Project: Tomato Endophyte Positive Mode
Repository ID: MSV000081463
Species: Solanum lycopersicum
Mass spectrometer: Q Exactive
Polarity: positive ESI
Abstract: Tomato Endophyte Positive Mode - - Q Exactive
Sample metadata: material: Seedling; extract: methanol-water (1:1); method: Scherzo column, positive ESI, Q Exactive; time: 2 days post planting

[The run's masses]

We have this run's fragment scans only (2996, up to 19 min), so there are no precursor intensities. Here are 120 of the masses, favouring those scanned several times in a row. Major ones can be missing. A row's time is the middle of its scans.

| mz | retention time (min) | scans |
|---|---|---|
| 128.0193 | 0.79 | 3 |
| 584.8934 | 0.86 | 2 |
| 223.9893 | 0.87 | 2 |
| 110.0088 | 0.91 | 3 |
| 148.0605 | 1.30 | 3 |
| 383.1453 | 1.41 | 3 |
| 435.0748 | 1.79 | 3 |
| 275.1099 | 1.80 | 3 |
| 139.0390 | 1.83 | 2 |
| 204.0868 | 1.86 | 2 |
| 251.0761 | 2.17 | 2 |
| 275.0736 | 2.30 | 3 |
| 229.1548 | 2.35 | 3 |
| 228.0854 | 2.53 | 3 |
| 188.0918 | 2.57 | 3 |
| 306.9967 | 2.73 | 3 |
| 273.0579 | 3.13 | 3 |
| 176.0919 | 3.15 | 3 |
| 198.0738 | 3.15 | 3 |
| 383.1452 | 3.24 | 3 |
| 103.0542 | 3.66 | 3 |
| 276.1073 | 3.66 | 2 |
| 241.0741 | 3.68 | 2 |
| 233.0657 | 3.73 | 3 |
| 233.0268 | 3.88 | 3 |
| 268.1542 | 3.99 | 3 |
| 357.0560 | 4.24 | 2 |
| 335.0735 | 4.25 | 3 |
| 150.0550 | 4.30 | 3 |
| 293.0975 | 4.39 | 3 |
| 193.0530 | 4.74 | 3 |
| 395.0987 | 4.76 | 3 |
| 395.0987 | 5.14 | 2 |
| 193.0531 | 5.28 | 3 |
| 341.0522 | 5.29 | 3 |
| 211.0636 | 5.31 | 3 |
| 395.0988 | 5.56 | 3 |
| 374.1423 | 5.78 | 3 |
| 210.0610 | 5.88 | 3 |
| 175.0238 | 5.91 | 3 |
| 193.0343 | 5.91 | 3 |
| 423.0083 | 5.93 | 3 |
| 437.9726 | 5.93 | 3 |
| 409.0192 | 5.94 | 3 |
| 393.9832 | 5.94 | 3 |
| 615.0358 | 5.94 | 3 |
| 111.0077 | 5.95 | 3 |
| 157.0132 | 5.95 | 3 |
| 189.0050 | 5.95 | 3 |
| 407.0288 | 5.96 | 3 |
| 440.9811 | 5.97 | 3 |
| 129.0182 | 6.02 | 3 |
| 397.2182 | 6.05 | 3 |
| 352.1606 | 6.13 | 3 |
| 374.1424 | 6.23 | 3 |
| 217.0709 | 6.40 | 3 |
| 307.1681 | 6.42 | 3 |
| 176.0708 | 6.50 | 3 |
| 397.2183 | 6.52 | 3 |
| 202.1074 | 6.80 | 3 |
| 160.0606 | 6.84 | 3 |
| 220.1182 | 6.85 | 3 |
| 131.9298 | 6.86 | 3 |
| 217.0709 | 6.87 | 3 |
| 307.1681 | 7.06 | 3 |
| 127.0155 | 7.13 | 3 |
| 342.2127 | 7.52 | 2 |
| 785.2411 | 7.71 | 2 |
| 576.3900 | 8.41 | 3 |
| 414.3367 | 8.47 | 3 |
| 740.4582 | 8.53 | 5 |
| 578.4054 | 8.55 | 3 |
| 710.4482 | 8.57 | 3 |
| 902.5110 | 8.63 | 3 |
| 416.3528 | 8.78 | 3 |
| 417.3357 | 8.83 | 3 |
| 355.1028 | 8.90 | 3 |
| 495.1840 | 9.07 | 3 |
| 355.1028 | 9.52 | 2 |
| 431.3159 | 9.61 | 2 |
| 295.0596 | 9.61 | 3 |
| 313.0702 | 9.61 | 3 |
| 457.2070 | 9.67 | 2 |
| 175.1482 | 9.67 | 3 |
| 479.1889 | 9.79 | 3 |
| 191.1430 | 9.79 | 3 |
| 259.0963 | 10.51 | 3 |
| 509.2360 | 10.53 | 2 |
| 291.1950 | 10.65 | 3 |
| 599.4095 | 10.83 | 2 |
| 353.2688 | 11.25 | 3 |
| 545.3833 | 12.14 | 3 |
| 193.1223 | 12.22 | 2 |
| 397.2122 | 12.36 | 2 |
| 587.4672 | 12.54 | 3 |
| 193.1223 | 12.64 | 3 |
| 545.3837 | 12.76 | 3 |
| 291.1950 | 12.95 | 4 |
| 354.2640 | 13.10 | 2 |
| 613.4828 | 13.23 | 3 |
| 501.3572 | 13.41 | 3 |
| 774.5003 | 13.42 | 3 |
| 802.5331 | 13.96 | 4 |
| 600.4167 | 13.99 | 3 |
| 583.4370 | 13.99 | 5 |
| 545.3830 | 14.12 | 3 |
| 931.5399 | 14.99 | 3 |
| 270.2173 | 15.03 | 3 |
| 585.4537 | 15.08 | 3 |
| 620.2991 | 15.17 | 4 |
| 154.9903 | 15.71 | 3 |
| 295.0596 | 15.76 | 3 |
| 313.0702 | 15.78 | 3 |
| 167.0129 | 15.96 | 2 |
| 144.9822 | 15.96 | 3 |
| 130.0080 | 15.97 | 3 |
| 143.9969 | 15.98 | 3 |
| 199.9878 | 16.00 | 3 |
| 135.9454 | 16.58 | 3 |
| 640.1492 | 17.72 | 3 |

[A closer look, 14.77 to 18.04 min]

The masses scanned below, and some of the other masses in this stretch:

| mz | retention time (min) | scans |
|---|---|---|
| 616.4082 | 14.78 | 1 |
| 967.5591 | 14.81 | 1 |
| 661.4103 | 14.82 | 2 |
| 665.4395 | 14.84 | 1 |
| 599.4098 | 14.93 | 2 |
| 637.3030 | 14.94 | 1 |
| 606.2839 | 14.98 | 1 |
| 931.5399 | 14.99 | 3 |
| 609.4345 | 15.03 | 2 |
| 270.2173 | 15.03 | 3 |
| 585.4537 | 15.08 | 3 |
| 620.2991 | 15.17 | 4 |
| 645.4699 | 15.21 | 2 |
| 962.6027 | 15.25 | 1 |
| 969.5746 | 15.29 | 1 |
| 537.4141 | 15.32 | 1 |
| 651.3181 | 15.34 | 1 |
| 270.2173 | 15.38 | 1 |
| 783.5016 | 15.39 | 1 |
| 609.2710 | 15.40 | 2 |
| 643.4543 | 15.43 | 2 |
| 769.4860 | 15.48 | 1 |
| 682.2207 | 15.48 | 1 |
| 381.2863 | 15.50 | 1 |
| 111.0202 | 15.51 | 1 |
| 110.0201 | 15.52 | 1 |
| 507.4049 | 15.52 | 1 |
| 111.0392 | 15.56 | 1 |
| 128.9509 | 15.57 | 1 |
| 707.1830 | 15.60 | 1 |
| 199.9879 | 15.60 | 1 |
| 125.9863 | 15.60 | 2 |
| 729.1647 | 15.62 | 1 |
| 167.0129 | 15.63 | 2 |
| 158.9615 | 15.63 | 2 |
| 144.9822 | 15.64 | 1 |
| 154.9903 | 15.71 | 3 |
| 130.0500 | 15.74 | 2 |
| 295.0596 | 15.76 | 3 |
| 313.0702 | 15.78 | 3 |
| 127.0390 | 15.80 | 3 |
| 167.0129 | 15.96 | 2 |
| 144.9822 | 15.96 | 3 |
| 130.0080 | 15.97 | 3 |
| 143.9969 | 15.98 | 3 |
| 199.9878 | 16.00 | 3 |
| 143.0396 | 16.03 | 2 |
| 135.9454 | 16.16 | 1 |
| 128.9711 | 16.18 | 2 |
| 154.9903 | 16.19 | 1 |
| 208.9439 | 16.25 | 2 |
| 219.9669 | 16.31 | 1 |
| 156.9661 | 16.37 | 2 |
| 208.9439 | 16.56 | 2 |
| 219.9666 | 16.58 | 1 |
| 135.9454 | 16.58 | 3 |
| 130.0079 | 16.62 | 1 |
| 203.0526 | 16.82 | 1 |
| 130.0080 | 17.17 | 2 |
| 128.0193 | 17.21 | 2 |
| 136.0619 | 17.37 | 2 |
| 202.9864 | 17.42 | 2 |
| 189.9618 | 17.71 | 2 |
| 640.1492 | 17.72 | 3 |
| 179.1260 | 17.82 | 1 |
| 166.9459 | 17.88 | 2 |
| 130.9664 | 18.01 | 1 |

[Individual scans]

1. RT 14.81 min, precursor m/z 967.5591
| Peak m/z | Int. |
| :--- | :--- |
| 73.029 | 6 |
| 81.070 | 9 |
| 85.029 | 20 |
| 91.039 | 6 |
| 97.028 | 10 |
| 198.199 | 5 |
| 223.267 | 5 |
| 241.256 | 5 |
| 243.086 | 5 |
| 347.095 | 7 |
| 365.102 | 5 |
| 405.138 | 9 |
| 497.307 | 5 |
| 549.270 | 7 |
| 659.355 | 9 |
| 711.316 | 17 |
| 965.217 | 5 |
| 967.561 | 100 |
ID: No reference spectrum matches. Formula: undetermined. Fragments with one fitting formula: 97.028 C5H5O2+, 91.039 C3H7O3+, 85.029 C4H5O2+, 81.070 C6H9+, 73.029 C3H5O2+.

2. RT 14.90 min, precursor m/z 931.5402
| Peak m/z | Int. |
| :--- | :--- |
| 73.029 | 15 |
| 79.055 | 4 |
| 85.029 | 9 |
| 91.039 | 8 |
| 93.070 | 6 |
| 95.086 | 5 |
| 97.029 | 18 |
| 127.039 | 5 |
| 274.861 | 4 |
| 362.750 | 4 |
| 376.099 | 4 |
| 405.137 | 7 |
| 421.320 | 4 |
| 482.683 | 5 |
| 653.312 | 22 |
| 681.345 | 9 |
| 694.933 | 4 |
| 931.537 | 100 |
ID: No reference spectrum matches. Formula: undetermined. Fragments with one fitting formula: 127.039 C6H7O3+, 97.029 C5H5O2+, 95.086 C7H11+, 93.070 C7H9+, 91.039 C3H7O3+, 85.029 C4H5O2+, 79.055 C6H7+, 73.029 C3H5O2+.

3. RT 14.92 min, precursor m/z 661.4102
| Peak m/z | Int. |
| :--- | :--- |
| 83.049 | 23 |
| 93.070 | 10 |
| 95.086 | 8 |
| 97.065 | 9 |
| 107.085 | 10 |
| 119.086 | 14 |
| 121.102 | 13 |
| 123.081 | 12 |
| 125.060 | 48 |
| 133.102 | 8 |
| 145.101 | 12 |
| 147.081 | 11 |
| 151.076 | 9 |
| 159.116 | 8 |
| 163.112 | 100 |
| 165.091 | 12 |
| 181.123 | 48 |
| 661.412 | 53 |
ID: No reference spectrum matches. Formula candidates: C41H57O7+, score 0.63. Top candidate: [M+H]+ of C41H56O7. Assuming C41H57O7+: fragment formulas: 181.123 C11H17O2+, 165.091 C10H13O2+, 163.112 C11H15O+, 159.116 C12H15+, 151.076 C9H11O2+, 147.081 C10H11O+, 145.101 C11H13+, 133.102 C10H13+, 125.060 C7H9O2+, 123.081 C8H11O+, 121.102 C9H13+, 119.086 C9H11+, 107.085 C8H11+, 97.065 C6H9O+, 95.086 C7H11+, 93.070 C7H9+, 83.049 C5H7O+.

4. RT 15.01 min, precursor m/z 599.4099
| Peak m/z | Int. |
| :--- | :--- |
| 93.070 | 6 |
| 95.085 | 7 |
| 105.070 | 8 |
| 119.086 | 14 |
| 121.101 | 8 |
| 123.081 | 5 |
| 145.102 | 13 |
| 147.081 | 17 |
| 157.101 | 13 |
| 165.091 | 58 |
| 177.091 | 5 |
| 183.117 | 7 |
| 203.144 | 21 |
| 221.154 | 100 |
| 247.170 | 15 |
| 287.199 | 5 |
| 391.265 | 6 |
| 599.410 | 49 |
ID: Tentative composition C40H55O4+.
Peak formulas, by exact mass: 93.070: C7H9+ | 95.085: C7H11+ | 105.070: C8H9+ | 119.086: C9H11+ | 121.101: C9H13+ | 123.081: C8H11O+ | 145.102: C11H13+ | 147.081: C10H11O+ | 157.101: C12H13+ | 165.091: C10H13O2+ | 177.091: C11H13O2+ | 183.117: C14H15+ | 203.144: C14H19O+ | 221.154: C14H21O2+ | 247.170: C16H23O2+ | 391.265: C27H35O2+ | 599.410: C40H55O4+ (precursor)

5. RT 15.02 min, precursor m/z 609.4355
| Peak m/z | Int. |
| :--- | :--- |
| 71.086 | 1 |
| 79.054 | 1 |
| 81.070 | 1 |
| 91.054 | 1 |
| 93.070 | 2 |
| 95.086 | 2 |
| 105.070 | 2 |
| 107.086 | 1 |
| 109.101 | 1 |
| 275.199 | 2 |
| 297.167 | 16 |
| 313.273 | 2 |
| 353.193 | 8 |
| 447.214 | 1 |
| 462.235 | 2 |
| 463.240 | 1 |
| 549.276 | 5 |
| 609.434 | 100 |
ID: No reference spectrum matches. Formula: undetermined. Fragments with one fitting formula: 109.101 C8H13+, 107.086 C8H11+, 105.070 C8H9+, 95.086 C7H11+, 93.070 C7H9+, 91.054 C7H7+, 81.070 C6H9+.

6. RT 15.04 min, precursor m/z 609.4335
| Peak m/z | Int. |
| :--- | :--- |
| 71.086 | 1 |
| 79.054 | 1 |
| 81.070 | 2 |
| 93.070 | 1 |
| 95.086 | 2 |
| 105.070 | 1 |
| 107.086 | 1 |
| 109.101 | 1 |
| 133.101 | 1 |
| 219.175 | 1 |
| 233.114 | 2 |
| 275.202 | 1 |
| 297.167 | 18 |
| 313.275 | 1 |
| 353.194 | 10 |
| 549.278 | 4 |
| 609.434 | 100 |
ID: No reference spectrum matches. Formula candidates: C33H62NaO8+, score 0.27. Fragments with one fitting formula: 95.086 C7H11+, 81.070 C6H9+, 79.054 C6H7+.

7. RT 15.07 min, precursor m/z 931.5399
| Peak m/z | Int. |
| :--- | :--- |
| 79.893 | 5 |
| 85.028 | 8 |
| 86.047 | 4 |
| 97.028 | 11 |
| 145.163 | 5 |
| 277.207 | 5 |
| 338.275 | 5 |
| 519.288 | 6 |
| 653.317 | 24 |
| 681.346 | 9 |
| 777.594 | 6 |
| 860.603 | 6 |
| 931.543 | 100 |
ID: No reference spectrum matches. Formula: undetermined. Fragments with one fitting formula: 97.028 C5H5O2+, 85.028 C4H5O2+.

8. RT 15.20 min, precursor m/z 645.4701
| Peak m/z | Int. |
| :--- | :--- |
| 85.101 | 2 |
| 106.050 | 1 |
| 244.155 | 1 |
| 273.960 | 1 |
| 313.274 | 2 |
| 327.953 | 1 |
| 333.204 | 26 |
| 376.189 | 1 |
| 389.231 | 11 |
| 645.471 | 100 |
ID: Tentative composition C37H66NaO7+.
Peak formulas, by exact mass: 85.101: C6H13+ | 313.274: C19H37O3+ | 333.204: C18H30NaO4+ | 389.231: C21H34NaO5+ | 645.471: C37H66NaO7+ (precursor)

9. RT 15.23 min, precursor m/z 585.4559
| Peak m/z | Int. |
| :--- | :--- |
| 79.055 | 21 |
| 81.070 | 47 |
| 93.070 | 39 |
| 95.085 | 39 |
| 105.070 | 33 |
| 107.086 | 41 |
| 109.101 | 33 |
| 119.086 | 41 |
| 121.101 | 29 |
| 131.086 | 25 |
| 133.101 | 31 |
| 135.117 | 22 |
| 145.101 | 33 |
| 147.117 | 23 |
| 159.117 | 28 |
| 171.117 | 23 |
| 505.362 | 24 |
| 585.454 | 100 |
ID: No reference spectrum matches. Formula: undetermined. Fragments with one fitting formula: 171.117 C13H15+, 159.117 C12H15+, 147.117 C11H15+, 145.101 C11H13+, 135.117 C10H15+, 133.101 C10H13+, 131.086 C10H11+, 121.101 C9H13+, 119.086 C9H11+, 109.101 C8H13+, 107.086 C8H11+, 105.070 C8H9+, 95.085 C7H11+, 93.070 C7H9+, 81.070 C6H9+, 79.055 C6H7+.

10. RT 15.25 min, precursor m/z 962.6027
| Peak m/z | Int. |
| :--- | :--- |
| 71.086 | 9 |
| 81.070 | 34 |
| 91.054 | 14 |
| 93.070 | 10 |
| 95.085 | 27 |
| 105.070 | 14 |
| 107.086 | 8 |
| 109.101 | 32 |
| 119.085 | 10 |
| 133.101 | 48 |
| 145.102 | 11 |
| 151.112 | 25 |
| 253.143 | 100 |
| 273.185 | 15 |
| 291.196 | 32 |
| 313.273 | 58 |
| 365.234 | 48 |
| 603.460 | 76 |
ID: Tentative composition C49H88NO17+.
Peak formulas, by exact mass: 71.086: C5H11+ | 81.070: C6H9+ | 91.054: C7H7+ | 93.070: C7H9+ | 95.085: C7H11+ | 105.070: C8H9+ | 107.086: C8H11+ | 109.101: C8H13+ | 119.085: C9H11+ | 133.101: C10H13+ | 145.102: C11H13+ | 151.112: C10H15O+ | 253.143: C14H21O4+ | 273.185: C18H25O2+ | 291.196: C18H27O3+ | 313.273: C19H37O3+ | 365.234: C21H33O5+ | 603.460: C37H63O6+

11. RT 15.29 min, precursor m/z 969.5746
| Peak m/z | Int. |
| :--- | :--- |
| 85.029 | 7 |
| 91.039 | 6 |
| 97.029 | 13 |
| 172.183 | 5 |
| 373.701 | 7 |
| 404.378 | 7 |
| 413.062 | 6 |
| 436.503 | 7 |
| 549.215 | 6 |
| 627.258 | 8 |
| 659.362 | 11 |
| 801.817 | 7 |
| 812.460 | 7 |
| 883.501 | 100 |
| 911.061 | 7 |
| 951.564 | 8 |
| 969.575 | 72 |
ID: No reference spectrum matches. Formula: undetermined. Fragments with one fitting formula: 97.029 C5H5O2+, 91.039 C3H7O3+, 85.029 C4H5O2+.

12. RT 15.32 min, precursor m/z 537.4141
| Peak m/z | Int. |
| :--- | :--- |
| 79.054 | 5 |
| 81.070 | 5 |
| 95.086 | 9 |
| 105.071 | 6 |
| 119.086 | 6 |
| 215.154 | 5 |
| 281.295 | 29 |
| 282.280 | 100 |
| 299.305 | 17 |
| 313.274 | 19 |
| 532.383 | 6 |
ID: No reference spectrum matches. Formula: undetermined. Fragments with one fitting formula: 119.086 C9H11+, 105.071 C8H9+, 95.086 C7H11+.

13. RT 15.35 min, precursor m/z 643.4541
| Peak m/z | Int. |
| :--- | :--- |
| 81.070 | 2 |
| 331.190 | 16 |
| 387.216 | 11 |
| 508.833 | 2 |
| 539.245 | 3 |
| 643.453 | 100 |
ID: Tentative composition C37H64NaO7+.
Peak formulas, by exact mass: 81.070: C6H9+ | 331.190: C20H27O4+ | 387.216: C21H32NaO5+ | 643.453: C37H64NaO7+ (precursor)

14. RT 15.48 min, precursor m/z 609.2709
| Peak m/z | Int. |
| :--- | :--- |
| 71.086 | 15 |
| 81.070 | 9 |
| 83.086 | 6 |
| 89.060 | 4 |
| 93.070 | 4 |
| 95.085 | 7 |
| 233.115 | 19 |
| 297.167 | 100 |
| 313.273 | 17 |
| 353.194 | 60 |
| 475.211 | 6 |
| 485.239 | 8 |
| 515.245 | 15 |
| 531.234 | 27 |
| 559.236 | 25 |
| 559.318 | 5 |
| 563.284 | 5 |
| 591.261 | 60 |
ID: Tentative composition C35H37N4O6+. Class: Tetrapyrroles and derivatives.
Peak formulas, by exact mass: 71.086: C5H11+ | 81.070: C6H9+ | 83.086: C6H11+ | 93.070: C7H9+ | 95.085: C7H11+ | 297.167: C14H23N3O4+• | 353.194: C17H27N3O5+• | 559.236: C34H31N4O4+ | 591.261: C35H35N4O5+

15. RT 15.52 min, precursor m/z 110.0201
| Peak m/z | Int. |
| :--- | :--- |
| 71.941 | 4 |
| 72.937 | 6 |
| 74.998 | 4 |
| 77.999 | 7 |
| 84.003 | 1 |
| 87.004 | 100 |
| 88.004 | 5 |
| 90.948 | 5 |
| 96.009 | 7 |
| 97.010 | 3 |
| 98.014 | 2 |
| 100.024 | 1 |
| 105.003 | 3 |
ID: Likely inorganic or metal-containing ion.

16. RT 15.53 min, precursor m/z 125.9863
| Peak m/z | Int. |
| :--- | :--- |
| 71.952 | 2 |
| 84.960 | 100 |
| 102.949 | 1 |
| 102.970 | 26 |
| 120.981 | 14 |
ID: Probably not a sample metabolite as such: calcium adduct ion, CaC3H4NO2+.

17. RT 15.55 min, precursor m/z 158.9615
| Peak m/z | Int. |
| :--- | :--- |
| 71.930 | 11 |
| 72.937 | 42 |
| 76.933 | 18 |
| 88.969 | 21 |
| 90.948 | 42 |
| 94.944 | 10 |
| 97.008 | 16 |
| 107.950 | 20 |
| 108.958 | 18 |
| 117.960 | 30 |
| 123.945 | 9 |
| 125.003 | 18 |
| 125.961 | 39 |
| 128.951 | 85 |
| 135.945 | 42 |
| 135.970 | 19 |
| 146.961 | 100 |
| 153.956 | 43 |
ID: Likely salt cluster ion.

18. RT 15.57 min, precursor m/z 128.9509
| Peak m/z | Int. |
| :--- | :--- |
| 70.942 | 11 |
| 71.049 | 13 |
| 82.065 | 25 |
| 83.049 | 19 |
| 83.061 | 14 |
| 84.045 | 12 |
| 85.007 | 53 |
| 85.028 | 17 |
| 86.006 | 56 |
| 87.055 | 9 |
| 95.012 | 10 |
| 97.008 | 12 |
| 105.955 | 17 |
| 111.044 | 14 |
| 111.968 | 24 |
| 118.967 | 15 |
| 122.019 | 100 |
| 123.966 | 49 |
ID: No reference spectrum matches. Formula: undetermined.

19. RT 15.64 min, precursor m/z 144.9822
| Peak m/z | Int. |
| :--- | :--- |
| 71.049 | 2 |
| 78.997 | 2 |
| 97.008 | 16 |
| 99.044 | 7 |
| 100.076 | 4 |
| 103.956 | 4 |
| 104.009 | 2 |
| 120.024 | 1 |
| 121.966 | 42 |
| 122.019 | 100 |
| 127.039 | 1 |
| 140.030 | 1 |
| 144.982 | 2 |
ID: Likely inorganic or metal-containing ion. This scan alone may not settle the call.

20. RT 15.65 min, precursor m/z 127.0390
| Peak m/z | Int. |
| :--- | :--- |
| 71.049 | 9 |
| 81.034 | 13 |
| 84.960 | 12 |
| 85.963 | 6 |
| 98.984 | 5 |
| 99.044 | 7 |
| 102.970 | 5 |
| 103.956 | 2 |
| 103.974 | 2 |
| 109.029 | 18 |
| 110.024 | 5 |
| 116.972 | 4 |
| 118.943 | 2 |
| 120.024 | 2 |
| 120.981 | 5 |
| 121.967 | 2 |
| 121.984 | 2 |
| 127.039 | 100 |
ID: Ion formula C6H7O3+; adduct and structure open. This scan alone may not settle the call.

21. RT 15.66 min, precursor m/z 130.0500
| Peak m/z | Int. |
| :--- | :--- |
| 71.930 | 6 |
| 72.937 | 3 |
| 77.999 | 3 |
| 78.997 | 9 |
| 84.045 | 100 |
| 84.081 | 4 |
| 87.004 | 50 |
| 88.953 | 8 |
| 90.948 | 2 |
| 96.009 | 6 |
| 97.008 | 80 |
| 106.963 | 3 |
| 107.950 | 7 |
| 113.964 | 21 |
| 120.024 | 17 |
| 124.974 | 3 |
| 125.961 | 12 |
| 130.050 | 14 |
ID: C5H8NO3+; most likely C5H7NO3 as [M+H]+. No structure assigned. Much of the strong signal is not assigned to this ion.

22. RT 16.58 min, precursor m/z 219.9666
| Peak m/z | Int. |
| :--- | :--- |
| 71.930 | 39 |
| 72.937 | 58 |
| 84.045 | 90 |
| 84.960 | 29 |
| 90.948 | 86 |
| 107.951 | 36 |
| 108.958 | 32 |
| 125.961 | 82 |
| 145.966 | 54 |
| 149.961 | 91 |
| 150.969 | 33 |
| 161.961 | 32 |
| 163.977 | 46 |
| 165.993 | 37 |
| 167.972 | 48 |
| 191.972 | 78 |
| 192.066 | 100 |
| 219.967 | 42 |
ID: Likely inorganic or metal-containing ion.

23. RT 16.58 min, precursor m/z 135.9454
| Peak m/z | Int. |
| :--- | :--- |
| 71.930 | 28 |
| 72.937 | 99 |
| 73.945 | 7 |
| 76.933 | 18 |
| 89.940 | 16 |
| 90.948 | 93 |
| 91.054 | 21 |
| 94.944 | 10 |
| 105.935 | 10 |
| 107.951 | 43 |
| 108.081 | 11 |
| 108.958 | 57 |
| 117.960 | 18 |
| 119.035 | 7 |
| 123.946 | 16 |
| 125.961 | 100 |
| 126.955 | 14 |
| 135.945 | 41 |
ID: Likely inorganic or metal-containing ion.

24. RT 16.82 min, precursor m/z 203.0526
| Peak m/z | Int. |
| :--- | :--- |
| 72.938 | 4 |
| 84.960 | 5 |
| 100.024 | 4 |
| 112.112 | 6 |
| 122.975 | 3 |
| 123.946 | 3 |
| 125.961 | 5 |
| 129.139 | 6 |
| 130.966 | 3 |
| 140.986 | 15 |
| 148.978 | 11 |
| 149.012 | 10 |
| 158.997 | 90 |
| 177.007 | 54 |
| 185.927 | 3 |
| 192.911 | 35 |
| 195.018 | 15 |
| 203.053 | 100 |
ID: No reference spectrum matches. Formula: undetermined.

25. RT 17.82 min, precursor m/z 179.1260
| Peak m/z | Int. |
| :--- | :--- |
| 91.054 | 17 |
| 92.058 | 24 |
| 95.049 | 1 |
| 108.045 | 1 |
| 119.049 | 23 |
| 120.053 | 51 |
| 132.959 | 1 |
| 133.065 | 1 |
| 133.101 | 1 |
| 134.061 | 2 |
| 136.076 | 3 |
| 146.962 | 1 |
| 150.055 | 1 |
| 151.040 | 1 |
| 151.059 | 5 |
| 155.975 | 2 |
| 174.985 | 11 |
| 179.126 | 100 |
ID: Ion formula C11H16NO+; adduct and structure open. The selected precursor is its M+1 isotope peak.

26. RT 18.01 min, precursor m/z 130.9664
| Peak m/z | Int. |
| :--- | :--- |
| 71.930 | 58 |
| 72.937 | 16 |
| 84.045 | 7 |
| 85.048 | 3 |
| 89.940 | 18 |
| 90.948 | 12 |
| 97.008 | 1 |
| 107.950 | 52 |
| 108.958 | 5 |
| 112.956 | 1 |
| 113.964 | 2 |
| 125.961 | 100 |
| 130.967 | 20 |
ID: Likely inorganic or metal-containing ion.

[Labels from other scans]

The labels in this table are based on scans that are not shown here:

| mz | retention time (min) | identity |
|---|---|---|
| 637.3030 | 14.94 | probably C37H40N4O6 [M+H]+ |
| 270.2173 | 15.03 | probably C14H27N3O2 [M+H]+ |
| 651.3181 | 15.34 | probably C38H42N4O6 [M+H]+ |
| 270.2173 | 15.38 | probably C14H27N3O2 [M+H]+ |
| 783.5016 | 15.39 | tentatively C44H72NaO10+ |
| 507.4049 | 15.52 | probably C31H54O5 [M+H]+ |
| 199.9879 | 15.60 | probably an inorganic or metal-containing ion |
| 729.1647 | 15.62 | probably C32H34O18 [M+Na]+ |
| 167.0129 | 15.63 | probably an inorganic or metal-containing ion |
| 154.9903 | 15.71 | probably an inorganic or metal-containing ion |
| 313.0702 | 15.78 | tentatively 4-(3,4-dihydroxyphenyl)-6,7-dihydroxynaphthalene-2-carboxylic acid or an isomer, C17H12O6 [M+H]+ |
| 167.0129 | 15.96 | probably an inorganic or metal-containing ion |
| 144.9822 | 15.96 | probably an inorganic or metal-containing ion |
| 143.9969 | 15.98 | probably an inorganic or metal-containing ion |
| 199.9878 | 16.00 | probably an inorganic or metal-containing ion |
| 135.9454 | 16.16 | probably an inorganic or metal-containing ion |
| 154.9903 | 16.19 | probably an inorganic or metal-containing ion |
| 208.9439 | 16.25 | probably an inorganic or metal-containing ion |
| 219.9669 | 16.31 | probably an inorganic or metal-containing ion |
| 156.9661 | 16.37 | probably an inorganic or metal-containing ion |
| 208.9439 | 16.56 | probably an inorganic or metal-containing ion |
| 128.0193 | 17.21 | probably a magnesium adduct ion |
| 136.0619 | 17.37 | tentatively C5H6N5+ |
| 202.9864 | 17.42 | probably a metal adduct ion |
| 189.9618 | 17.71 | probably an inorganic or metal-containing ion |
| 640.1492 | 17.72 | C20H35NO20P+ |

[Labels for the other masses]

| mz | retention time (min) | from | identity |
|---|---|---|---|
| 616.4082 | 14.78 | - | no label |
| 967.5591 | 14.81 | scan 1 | no label |
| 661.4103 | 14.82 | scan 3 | no label |
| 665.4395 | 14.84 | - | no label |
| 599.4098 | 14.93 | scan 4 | tentatively C40H55O4+ |
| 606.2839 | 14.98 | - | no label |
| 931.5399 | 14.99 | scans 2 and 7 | no label |
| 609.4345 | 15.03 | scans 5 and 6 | no label |
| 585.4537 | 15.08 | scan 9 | no label |
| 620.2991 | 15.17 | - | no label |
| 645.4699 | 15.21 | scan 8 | tentatively C37H66NaO7+ |
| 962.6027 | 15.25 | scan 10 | tentatively C49H88NO17+ |
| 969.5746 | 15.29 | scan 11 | no label |
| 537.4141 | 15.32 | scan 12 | no label |
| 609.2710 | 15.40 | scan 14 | tentatively C35H37N4O6+ |
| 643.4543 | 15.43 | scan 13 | tentatively C37H64NaO7+ |
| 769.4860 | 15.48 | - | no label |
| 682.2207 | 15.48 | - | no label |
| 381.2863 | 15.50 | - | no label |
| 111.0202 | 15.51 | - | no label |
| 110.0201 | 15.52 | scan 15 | probably an inorganic or metal-containing ion |
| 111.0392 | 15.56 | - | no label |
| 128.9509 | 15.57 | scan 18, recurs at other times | no label (perhaps background, or a peak's tail) |
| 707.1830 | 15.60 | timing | probably [M+H]+ of the molecule that gives 729.1647 (C32H34O18) |
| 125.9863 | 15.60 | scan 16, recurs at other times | probably a calcium adduct ion (perhaps background, or a peak's tail) |
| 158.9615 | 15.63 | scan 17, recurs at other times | probably a salt cluster ion (perhaps background, or a peak's tail) |
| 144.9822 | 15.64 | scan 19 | probably an inorganic or metal-containing ion |
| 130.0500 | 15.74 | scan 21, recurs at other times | probably C5H7NO3 [M+H]+ (the spectrum may be mixed) (perhaps background, or a peak's tail) |
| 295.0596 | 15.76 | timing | probably [M+H-H2O]+ of the molecule that gives 313.0702 (C17H12O6) |
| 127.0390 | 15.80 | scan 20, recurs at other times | probably C6H7O3+ (perhaps background, or a peak's tail) |
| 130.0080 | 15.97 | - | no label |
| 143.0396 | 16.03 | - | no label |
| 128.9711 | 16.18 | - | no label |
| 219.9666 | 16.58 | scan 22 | probably an inorganic or metal-containing ion |
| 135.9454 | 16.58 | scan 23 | probably an inorganic or metal-containing ion |
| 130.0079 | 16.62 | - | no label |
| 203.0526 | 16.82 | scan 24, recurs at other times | no label (perhaps background, or a peak's tail) |
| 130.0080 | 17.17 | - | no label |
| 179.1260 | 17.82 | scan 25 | perhaps an isotope peak of C11H16NO+ |
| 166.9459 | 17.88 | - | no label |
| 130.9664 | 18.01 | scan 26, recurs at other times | probably an inorganic or metal-containing ion (perhaps background, or a peak's tail) |

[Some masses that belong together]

- At 15.62 min, 2 masses probably come from one molecule, C32H34O18: 729.1647 [M+Na]+ and 707.1830 [M+H]+.
- At 15.78 min, 2 masses probably come from one molecule, tentatively 4-(3,4-dihydroxyphenyl)-6,7-dihydroxynaphthalene-2-carboxylic acid or an isomer (C17H12O6): 313.0702 [M+H]+ and 295.0596 [M+H-H2O]+.